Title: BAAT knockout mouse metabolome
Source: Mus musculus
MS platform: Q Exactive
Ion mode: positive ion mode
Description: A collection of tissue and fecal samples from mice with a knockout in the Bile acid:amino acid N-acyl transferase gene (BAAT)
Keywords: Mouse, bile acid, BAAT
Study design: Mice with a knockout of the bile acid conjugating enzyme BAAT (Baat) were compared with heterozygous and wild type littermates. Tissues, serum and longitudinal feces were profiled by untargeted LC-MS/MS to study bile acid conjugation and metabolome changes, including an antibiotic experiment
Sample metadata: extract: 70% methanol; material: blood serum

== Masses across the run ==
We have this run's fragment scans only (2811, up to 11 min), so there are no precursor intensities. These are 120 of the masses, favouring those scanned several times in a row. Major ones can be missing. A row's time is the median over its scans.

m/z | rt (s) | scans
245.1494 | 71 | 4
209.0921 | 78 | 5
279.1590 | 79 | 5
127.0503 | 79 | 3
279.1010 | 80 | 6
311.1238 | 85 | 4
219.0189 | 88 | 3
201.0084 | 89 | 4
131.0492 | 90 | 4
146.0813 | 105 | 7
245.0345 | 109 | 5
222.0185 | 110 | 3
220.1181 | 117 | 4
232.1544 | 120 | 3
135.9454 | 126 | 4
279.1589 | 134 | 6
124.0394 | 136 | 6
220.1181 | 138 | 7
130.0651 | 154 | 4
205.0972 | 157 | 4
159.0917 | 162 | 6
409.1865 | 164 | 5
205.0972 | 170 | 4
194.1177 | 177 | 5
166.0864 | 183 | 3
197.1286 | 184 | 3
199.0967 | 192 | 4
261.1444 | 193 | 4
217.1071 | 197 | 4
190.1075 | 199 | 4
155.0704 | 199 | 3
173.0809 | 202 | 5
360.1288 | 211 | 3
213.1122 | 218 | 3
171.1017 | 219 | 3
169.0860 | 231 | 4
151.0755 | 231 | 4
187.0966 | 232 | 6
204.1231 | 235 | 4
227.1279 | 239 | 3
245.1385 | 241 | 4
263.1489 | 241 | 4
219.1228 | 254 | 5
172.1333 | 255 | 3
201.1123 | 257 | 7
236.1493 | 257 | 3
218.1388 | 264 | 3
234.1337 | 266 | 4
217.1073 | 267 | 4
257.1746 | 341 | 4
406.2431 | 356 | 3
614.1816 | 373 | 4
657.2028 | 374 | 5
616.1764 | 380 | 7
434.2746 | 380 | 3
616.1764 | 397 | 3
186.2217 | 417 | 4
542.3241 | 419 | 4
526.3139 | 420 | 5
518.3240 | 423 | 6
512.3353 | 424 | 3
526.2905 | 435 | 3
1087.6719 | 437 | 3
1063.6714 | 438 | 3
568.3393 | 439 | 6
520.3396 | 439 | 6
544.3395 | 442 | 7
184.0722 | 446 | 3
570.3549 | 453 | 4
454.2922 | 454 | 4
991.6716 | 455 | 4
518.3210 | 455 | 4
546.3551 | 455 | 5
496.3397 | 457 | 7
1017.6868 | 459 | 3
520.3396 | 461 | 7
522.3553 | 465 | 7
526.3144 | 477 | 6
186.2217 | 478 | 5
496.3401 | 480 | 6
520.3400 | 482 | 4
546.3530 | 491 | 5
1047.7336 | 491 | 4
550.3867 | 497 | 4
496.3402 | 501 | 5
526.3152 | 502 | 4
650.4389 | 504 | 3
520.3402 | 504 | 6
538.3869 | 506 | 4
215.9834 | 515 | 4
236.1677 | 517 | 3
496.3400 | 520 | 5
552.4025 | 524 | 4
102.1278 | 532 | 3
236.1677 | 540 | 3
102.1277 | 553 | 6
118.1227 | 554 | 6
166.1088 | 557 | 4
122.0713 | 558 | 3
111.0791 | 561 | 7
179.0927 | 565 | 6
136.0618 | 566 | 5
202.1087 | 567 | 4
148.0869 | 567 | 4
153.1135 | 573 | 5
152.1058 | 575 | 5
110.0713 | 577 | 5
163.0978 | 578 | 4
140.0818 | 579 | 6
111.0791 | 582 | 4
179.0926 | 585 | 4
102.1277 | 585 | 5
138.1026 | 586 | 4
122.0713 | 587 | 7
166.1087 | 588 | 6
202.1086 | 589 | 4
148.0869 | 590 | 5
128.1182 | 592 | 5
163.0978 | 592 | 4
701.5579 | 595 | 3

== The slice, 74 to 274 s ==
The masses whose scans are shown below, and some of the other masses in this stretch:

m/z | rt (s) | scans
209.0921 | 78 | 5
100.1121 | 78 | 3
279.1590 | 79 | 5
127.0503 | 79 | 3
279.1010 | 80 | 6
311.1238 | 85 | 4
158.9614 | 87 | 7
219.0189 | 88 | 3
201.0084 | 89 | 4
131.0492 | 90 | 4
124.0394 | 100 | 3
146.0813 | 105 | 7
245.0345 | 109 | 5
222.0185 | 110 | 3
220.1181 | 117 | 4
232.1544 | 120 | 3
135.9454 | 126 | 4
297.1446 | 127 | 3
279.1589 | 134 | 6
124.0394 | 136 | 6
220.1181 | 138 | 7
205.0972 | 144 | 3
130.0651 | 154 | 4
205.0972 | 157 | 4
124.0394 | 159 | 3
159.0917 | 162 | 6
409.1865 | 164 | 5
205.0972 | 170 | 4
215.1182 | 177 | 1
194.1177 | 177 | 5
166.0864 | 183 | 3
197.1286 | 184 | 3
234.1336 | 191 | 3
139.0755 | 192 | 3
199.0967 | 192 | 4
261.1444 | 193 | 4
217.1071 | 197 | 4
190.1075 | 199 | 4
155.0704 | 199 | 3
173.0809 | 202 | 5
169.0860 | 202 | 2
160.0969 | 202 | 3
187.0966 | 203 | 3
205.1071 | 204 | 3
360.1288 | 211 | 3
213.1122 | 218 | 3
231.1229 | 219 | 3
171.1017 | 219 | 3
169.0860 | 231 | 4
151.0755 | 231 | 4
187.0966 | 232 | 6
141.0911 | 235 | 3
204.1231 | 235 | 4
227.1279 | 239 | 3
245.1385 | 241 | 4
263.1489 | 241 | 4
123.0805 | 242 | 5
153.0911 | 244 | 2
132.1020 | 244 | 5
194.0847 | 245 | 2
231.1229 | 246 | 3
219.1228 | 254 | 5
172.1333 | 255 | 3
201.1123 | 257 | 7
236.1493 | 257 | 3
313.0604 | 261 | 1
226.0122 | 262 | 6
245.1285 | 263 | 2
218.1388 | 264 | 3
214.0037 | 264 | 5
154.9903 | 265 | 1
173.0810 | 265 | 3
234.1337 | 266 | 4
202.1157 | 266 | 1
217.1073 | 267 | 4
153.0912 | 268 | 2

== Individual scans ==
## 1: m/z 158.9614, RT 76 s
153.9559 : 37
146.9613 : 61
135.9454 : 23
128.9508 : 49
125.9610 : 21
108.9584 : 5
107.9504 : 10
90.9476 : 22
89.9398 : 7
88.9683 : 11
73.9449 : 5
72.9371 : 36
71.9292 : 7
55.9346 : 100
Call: Reads as salt cluster ion.

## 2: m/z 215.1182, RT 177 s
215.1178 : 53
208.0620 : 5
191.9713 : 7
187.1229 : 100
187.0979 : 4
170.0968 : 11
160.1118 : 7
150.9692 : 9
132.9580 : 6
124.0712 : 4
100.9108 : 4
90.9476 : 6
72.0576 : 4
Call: The ion is C13H15N2O+. A better scan would help confirm this.
Peak assignments: 160.1118 C11H14N+; 170.0968 C12H12N+; 187.1229 C12H15N2+; 215.1178 C13H15N2O+ (precursor)

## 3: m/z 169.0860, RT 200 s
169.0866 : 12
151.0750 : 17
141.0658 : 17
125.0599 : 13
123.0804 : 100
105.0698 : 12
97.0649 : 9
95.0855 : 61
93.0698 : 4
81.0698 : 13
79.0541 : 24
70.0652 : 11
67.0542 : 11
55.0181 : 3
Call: Precursor loses H2O to 151.0750, CH2O2 to 123.0804, CH2O2 + H2O to 105.0698, C2H2O3 to 95.0855. By mass alone: 141.0658 C6H9N2O2+, 125.0599 C7H9O2+, 123.0804 C8H11O+, 105.0698 C8H9+, 97.0649 C6H9O+, 95.0855 C7H11+, 81.0698 C6H9+, 79.0541 C6H7+, 67.0542 C5H7+.

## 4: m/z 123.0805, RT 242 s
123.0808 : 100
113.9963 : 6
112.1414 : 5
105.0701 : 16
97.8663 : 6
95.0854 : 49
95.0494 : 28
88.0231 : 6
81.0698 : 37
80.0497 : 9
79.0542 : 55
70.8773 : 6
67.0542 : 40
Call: The ion is C8H11O+.
Peak assignments: 67.0542 C5H7+; 79.0542 C6H7+; 81.0698 C6H9+; 95.0494 C6H7O+; 95.0854 C7H11+; 105.0701 C8H9+; 123.0808 C8H11O+ (precursor)

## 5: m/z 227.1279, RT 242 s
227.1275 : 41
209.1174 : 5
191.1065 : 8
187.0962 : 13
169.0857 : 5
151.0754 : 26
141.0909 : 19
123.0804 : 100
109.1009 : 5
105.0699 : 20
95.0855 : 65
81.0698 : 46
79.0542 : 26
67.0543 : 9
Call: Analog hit: Cantharidin | CC12C(=O)OC(=O)C1(C)C1CCC2O1 | [M+H]+ | delta +30.0470 | +C2H6. That gives C12H18O4 ([M+H]+). The link is tentative.
Peak assignments: 67.0543 C5H7+; 79.0542 C6H7+; 81.0698 C6H9+; 95.0855 C7H11+; 105.0699 C8H9+; 109.1009 C8H13+; 123.0804 C8H11O+; 141.0909 C8H13O2+; 151.0754 C9H11O2+; 169.0857 C9H13O3+; 209.1174 C12H17O3+; 227.1275 C12H19O4+ (precursor)

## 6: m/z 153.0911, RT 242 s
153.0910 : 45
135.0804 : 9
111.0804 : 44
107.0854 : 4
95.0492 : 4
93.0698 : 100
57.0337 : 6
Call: The ion is C9H13O2+.
Peak assignments: 57.0337 C3H5O+; 93.0698 C7H9+; 95.0492 C6H7O+; 107.0854 C8H11+; 111.0804 C7H11O+; 135.0804 C9H11O+; 153.0910 C9H13O2+ (precursor)

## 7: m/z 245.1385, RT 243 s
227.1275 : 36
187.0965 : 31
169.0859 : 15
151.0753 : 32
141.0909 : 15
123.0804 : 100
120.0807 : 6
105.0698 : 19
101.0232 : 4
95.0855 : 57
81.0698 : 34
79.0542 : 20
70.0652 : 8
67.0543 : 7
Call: The ion is C12H21O5+. Another ion of the same compound would help confirm this.
Peak assignments: 67.0543 C5H7+; 79.0542 C6H7+; 81.0698 C6H9+; 95.0855 C7H11+; 105.0698 C8H9+; 123.0804 C8H11O+; 141.0909 C8H13O2+; 151.0753 C9H11O2+; 169.0859 C9H13O3+; 187.0965 C9H15O4+; 227.1275 C12H19O4+

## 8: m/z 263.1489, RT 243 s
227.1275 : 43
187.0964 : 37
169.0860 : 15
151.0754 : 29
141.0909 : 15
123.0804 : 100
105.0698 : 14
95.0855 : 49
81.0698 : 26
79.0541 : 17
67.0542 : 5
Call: C12H23O6+; most likely C12H22O6 as [M+H]+. No structure assigned.
Peak assignments: 67.0542 C5H7+; 79.0541 C6H7+; 81.0698 C6H9+; 95.0855 C7H11+; 105.0698 C8H9+; 123.0804 C8H11O+; 141.0909 C8H13O2+; 151.0754 C9H11O2+; 169.0860 C9H13O3+; 187.0964 C9H15O4+; 227.1275 C12H19O4+

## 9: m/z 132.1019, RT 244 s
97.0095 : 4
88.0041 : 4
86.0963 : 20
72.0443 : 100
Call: C6H14NO2+; most likely C6H13NO2 as [M+H]+. No structure assigned. Class: Carboxylic acids and derivatives.
Peak assignments: 72.0443 C3H6NO+; 86.0963 C5H12N+
Possible structures for C6H13NO2 [M+H]+ (probability): Leucine, CC(C)CC(N)C(=O)O (34%); Isoleucine, CCC(C)C(N)C(=O)O (4%); none of these (62%)

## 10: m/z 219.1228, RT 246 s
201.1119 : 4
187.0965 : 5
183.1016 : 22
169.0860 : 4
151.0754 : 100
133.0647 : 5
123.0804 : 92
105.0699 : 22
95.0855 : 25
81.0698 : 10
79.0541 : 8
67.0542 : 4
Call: C10H19O5+; most likely C10H18O5 as [M+H]+. No structure assigned. Class: Hydroxy acids and derivatives.
Peak assignments: 79.0541 C6H7+; 81.0698 C6H9+; 95.0855 C7H11+; 105.0699 C8H9+; 123.0804 C8H11O+; 133.0647 C9H9O+; 151.0754 C9H11O2+; 169.0860 C9H13O3+; 183.1016 C10H15O3+; 187.0965 C9H15O4+; 201.1119 C10H17O4+

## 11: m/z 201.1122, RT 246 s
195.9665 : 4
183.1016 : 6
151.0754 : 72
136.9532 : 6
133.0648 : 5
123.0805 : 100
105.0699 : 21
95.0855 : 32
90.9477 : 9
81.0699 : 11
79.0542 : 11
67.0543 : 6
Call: The ion is C10H17O4+.
Peak assignments: 67.0543 C5H7+; 79.0542 C6H7+; 81.0699 C6H9+; 95.0855 C7H11+; 105.0699 C8H9+; 123.0805 C8H11O+; 133.0648 C9H9O+; 151.0754 C9H11O2+; 183.1016 C10H15O3+

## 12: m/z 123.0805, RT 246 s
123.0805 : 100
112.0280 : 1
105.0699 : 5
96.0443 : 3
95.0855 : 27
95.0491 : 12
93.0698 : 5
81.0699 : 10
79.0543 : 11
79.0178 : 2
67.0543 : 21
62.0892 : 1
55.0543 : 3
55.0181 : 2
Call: The ion is C8H11O+.
Peak assignments: 55.0181 C3H3O+; 55.0543 C4H7+; 67.0543 C5H7+; 79.0178 C5H3O+; 79.0543 C6H7+; 81.0699 C6H9+; 93.0698 C7H9+; 95.0491 C6H7O+; 95.0855 C7H11+; 105.0699 C8H9+; 123.0805 C8H11O+ (precursor)

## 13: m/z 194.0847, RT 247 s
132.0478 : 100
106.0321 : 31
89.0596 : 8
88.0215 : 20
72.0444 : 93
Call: C7H16NO3S+; most likely C7H15NO3S as [M+H]+. No structure assigned.
Peak assignments: 72.0444 C3H6NO+; 88.0215 C3H6NS+; 89.0596 C4H9O2+; 106.0321 C3H8NOS+; 132.0478 C5H10NOS+
Possible structures for C7H15NO3S [M+H]+ (probability): CN(C)C(=S)OCCOCCO (in silico) (10%); CC(OCCO)SC(=O)N(C)C (in silico) (3%); none of these (87%)

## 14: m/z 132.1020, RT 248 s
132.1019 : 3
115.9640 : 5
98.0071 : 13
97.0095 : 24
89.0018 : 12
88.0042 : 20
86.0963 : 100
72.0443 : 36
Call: C6H14NO2+; most likely C6H13NO2 as [M+H]+. No structure assigned. Class: Carboxylic acids and derivatives.
Peak assignments: 72.0443 C3H6NO+; 86.0963 C5H12N+; 132.1019 C6H14NO2+ (precursor)
Possible structures for C6H13NO2 [M+H]+ (probability): Leucine, CC(C)CC(N)C(=O)O (34%); Isoleucine, CCC(C)C(N)C(=O)O (4%); none of these (62%)

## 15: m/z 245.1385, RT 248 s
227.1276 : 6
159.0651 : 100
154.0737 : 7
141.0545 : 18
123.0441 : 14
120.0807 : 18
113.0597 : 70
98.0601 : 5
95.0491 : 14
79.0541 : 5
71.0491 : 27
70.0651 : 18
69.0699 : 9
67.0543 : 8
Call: Elutes with scan 8, and the two masses fit one molecule, C12H22O6, as [M+H]+ there and [M+H-H2O]+ here. So this ion is probably C12H21O5+.
Peak assignments: 67.0543 C5H7+; 69.0699 C5H9+; 71.0491 C4H7O+; 79.0541 C6H7+; 95.0491 C6H7O+; 113.0597 C6H9O2+; 123.0441 C7H7O2+; 141.0545 C7H9O3+; 159.0651 C7H11O4+; 227.1276 C12H19O4+

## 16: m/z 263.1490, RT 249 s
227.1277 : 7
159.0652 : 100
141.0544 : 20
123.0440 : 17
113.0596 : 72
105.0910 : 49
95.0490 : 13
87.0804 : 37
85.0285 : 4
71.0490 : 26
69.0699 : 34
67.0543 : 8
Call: C12H23O6+; most likely C12H22O6 as [M+H]+. No structure assigned.
Peak assignments: 67.0543 C5H7+; 69.0699 C5H9+; 71.0490 C4H7O+; 87.0804 C5H11O+; 95.0490 C6H7O+; 105.0910 C5H13O2+; 113.0596 C6H9O2+; 123.0440 C7H7O2+; 141.0544 C7H9O3+; 159.0652 C7H11O4+; 227.1277 C12H19O4+

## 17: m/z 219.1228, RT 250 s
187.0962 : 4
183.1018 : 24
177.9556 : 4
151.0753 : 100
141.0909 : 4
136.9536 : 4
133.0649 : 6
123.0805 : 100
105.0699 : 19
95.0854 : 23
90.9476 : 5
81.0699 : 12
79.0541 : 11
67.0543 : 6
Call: C10H19O5+; most likely C10H18O5 as [M+H]+. No structure assigned. Class: Hydroxy acids and derivatives.
Peak assignments: 67.0543 C5H7+; 79.0541 C6H7+; 81.0699 C6H9+; 95.0854 C7H11+; 105.0699 C8H9+; 123.0805 C8H11O+; 133.0649 C9H9O+; 151.0753 C9H11O2+; 183.1018 C10H15O3+; 187.0962 C9H15O4+

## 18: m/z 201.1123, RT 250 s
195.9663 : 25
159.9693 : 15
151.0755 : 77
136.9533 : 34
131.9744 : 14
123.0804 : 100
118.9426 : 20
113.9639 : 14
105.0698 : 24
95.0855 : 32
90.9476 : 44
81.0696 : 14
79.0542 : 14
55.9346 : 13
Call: The ion is C10H17O4+. May be an in-source fragment.
Peak assignments: 79.0542 C6H7+; 81.0696 C6H9+; 95.0855 C7H11+; 105.0698 C8H9+; 123.0804 C8H11O+; 151.0755 C9H11O2+

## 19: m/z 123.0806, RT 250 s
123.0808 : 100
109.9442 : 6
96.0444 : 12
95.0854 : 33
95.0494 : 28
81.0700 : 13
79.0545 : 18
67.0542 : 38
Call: The ion is C8H11O+. May be an in-source fragment.
Peak assignments: 67.0542 C5H7+; 79.0545 C6H7+; 81.0700 C6H9+; 95.0494 C6H7O+; 95.0854 C7H11+; 123.0808 C8H11O+ (precursor)

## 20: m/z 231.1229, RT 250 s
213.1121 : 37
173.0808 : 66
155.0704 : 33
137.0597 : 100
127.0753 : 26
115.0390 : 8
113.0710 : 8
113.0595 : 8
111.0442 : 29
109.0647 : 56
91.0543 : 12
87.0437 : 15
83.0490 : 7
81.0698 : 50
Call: C11H19O5+; most likely C11H18O5 as [M+H]+. No structure assigned.
Peak assignments: 81.0698 C6H9+; 83.0490 C5H7O+; 87.0437 C4H7O2+; 91.0543 C7H7+; 109.0647 C7H9O+; 111.0442 C6H7O2+; 113.0595 C6H9O2+; 115.0390 C5H7O3+; 127.0753 C7H11O2+; 137.0597 C8H9O2+; 155.0704 C8H11O3+; 173.0808 C8H13O4+; 213.1121 C11H17O4+

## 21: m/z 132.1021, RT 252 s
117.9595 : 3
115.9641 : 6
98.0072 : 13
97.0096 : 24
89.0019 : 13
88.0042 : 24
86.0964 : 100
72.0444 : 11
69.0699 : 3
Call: C6H14NO2+; most likely C6H13NO2 as [M+H]+. No structure assigned. Class: Carboxylic acids and derivatives.
Peak assignments: 72.0444 C3H6NO+; 86.0964 C5H12N+
Possible structures for C6H13NO2 [M+H]+ (probability): Leucine, CC(C)CC(N)C(=O)O (13%); Isoleucine, CCC(C)C(N)C(=O)O (6%); Norleucine, CCCCC(N)C(=O)O (4%); none of these (77%)

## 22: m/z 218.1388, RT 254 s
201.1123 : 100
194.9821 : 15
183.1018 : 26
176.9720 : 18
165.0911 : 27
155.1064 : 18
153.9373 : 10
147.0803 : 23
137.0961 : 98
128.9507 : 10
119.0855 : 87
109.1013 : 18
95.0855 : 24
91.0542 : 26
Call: The ion is C10H20NO4+.
Peak assignments: 91.0542 C7H7+; 95.0855 C7H11+; 109.1013 C8H13+; 119.0855 C9H11+; 137.0961 C9H13O+; 147.0803 C10H11O+; 155.1064 C9H15O2+; 165.0911 C10H13O2+; 183.1018 C10H15O3+; 201.1123 C10H17O4+

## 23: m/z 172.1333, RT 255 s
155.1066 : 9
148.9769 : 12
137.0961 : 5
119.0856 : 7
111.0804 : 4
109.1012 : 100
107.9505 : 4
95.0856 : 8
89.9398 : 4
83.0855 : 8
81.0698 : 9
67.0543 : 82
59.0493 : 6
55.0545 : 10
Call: C9H18NO2+; most likely C9H14O2 as [M+NH4]+. No structure assigned.
Peak assignments: 55.0545 C4H7+; 59.0493 C3H7O+; 67.0543 C5H7+; 81.0698 C6H9+; 83.0855 C6H11+; 95.0856 C7H11+; 109.1012 C8H13+; 111.0804 C7H11O+; 119.0856 C9H11+; 137.0961 C9H13O+; 155.1066 C9H15O2+

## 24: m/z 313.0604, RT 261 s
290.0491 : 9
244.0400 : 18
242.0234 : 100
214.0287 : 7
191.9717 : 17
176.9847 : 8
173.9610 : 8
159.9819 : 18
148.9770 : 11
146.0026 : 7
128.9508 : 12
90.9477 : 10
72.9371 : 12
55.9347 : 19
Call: Reads as inorganic or metal-containing ion.

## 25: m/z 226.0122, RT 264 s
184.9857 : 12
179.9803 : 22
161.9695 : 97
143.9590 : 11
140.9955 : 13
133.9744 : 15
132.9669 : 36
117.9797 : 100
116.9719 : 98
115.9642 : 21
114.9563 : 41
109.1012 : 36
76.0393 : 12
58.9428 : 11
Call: Reads as inorganic or metal-containing ion.

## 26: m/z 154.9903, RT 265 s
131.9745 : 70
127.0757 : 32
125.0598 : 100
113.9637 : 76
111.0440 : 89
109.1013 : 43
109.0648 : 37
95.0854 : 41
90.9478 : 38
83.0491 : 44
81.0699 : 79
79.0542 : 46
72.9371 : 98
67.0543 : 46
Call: Reads as iron adduct ion (FeC4H7N2O+).

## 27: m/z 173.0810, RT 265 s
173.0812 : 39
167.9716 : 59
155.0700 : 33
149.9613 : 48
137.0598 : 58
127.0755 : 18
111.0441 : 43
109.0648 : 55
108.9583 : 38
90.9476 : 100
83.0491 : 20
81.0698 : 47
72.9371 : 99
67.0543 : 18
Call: Precursor loses H2O to 155.0700, 2 H2O to 137.0598, CH2O2 to 127.0755, CH2O2 + H2O to 109.0648. By mass alone: 155.0700 C8H11O3+, 127.0755 C7H11O2+, 111.0441 C6H7O2+, 109.0648 C7H9O+, 83.0491 C5H7O+, 81.0698 C6H9+, 67.0543 C5H7+.

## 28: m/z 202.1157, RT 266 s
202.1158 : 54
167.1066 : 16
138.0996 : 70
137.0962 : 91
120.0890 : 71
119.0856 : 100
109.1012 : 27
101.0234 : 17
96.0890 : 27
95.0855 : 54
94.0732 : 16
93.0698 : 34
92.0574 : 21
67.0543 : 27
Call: C10H17O4+; most likely C10H16O4 as [M+H]+. No structure assigned. What was isolated is the M+1 isotope of that ion.

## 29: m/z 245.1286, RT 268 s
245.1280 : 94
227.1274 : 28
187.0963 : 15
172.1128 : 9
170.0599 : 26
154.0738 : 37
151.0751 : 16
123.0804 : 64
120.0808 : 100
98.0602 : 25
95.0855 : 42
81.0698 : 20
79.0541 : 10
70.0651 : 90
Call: Tentatively cyclo(L-Phe-D-Pro), O=C1NC(Cc2ccccc2)C(=O)N2CCCC12 or a related isomer (C14H16N2O2, [M+H]+). Class: Carboxylic acids and derivatives.
Peak assignments: 70.0651 C4H8N+; 79.0541 C6H7+; 81.0698 C6H9+; 95.0855 C7H11+; 98.0602 C5H8NO+; 123.0804 C8H11O+; 151.0751 C9H11O2+; 154.0738 C7H10N2O2+•; 170.0599 C11H8NO+; 172.1128 C12H14N+; 245.1280 C14H17N2O2+ (precursor)

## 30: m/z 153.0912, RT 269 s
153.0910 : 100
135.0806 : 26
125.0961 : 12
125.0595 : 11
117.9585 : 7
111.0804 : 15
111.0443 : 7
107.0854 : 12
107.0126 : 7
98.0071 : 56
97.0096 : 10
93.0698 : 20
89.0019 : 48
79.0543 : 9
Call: The ion is C9H13O2+.

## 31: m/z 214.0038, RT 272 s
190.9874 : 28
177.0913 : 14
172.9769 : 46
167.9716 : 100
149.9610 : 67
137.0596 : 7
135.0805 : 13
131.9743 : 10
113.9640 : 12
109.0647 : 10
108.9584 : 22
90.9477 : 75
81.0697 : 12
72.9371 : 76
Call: Reads as inorganic or metal-containing ion.

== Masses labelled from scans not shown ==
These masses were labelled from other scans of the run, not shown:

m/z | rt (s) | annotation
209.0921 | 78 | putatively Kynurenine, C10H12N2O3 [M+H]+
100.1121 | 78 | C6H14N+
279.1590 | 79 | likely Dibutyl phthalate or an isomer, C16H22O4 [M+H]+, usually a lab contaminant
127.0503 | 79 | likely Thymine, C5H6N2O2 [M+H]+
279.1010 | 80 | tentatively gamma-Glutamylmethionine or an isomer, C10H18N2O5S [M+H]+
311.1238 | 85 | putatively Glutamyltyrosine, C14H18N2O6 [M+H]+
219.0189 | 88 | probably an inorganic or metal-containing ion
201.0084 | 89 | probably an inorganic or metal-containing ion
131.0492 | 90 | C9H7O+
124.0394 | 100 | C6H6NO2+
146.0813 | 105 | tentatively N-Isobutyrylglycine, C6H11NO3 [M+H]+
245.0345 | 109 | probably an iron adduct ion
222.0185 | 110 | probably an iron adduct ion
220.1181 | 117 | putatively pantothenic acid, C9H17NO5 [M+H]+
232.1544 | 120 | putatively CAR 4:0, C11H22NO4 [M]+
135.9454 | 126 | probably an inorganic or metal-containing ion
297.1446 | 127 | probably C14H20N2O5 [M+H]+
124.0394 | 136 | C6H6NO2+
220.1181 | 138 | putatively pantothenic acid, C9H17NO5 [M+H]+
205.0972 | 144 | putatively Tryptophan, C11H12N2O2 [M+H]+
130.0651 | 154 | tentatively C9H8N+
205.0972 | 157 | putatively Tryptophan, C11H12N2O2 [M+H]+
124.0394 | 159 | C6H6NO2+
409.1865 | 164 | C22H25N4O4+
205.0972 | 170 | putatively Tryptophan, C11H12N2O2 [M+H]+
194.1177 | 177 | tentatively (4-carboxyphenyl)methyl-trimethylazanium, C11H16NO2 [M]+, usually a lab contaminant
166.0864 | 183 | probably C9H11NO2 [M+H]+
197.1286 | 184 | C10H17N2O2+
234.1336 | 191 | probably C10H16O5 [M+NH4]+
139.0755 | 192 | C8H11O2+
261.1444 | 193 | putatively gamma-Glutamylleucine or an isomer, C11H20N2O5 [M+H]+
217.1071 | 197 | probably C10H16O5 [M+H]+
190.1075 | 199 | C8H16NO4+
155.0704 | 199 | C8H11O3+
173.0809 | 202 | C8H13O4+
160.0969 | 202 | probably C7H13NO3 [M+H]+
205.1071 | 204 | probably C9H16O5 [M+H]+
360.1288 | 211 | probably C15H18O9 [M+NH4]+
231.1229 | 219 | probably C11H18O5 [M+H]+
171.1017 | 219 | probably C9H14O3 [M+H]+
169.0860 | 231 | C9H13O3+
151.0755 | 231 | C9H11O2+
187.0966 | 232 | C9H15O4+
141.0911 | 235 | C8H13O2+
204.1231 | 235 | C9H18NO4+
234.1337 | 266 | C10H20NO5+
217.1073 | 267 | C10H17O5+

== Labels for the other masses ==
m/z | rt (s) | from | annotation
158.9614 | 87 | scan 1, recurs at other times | probably a salt cluster ion (perhaps background, or a peak's tail)
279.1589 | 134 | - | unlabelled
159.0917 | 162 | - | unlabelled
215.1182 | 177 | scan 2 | probably C13H15N2O+
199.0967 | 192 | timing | probably [M+H-H2O]+ of the molecule that gives 217.1071 (C10H16O5)
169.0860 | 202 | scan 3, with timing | probably [M+H-2H2O]+ of the molecule that gives 205.1071 (C9H16O5)
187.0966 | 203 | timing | probably [M+H-H2O]+ of the molecule that gives 205.1071 (C9H16O5)
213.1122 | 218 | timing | probably [M+H-H2O]+ of the molecule that gives 231.1229 (C11H18O5)
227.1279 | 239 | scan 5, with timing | probably [M+H-2H2O]+ of the molecule that gives 263.1489 (C12H22O6)
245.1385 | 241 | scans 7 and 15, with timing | probably [M+H-H2O]+ of the molecule that gives 263.1489 (C12H22O6)
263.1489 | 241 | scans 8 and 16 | probably C12H22O6 [M+H]+
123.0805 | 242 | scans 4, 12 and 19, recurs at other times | C8H11O+ (perhaps background, or a peak's tail)
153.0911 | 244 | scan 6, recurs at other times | C9H13O2+ (perhaps background, or a peak's tail)
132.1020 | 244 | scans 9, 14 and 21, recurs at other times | probably C6H13NO2 [M+H]+ (perhaps background, or a peak's tail)
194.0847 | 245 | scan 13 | probably C7H15NO3S [M+H]+
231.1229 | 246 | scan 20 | probably C11H18O5 [M+H]+
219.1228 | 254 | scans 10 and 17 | probably C10H18O5 [M+H]+
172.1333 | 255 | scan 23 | probably C9H14O2 [M+NH4]+
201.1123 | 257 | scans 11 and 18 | C10H17O4+
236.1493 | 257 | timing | probably [M+NH4]+ of the molecule that gives 219.1228 (C10H18O5)
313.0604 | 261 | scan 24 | probably an inorganic or metal-containing ion
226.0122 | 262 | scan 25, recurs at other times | probably an inorganic or metal-containing ion (perhaps background, or a peak's tail)
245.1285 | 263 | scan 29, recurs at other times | tentatively cyclo(L-Phe-D-Pro) or an isomer, C14H16N2O2 [M+H]+ (perhaps background, or a peak's tail)
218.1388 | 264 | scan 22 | C10H20NO4+
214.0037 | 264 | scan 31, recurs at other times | probably an inorganic or metal-containing ion (perhaps background, or a peak's tail)
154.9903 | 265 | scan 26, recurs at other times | probably an iron adduct ion (perhaps background, or a peak's tail)
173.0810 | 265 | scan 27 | unlabelled
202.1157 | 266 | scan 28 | perhaps an isotope peak of C10H17O4+
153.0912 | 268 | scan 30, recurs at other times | probably C9H13O2+ (perhaps background, or a peak's tail)

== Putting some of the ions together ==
- At 197 s, 2 masses probably come from one molecule, C10H16O5: 217.1071 [M+H]+ and 199.0967 [M+H-H2O]+.
- At 204 s, 3 masses probably come from one molecule, C9H16O5: 205.1071 [M+H]+, 187.0966 [M+H-H2O]+ and 169.0860 [M+H-2H2O]+.
- At 219 s, 2 masses probably come from one molecule, C11H18O5: 231.1229 [M+H]+ and 213.1122 [M+H-H2O]+.
- At 241 s, 3 masses probably come from one molecule, C12H22O6: 263.1489 [M+H]+, 245.1385 [M+H-H2O]+ and 227.1279 [M+H-2H2O]+.
- At 254 s, 2 masses probably come from one molecule, C10H18O5: 219.1228 [M+H]+ and 236.1493 [M+NH4]+.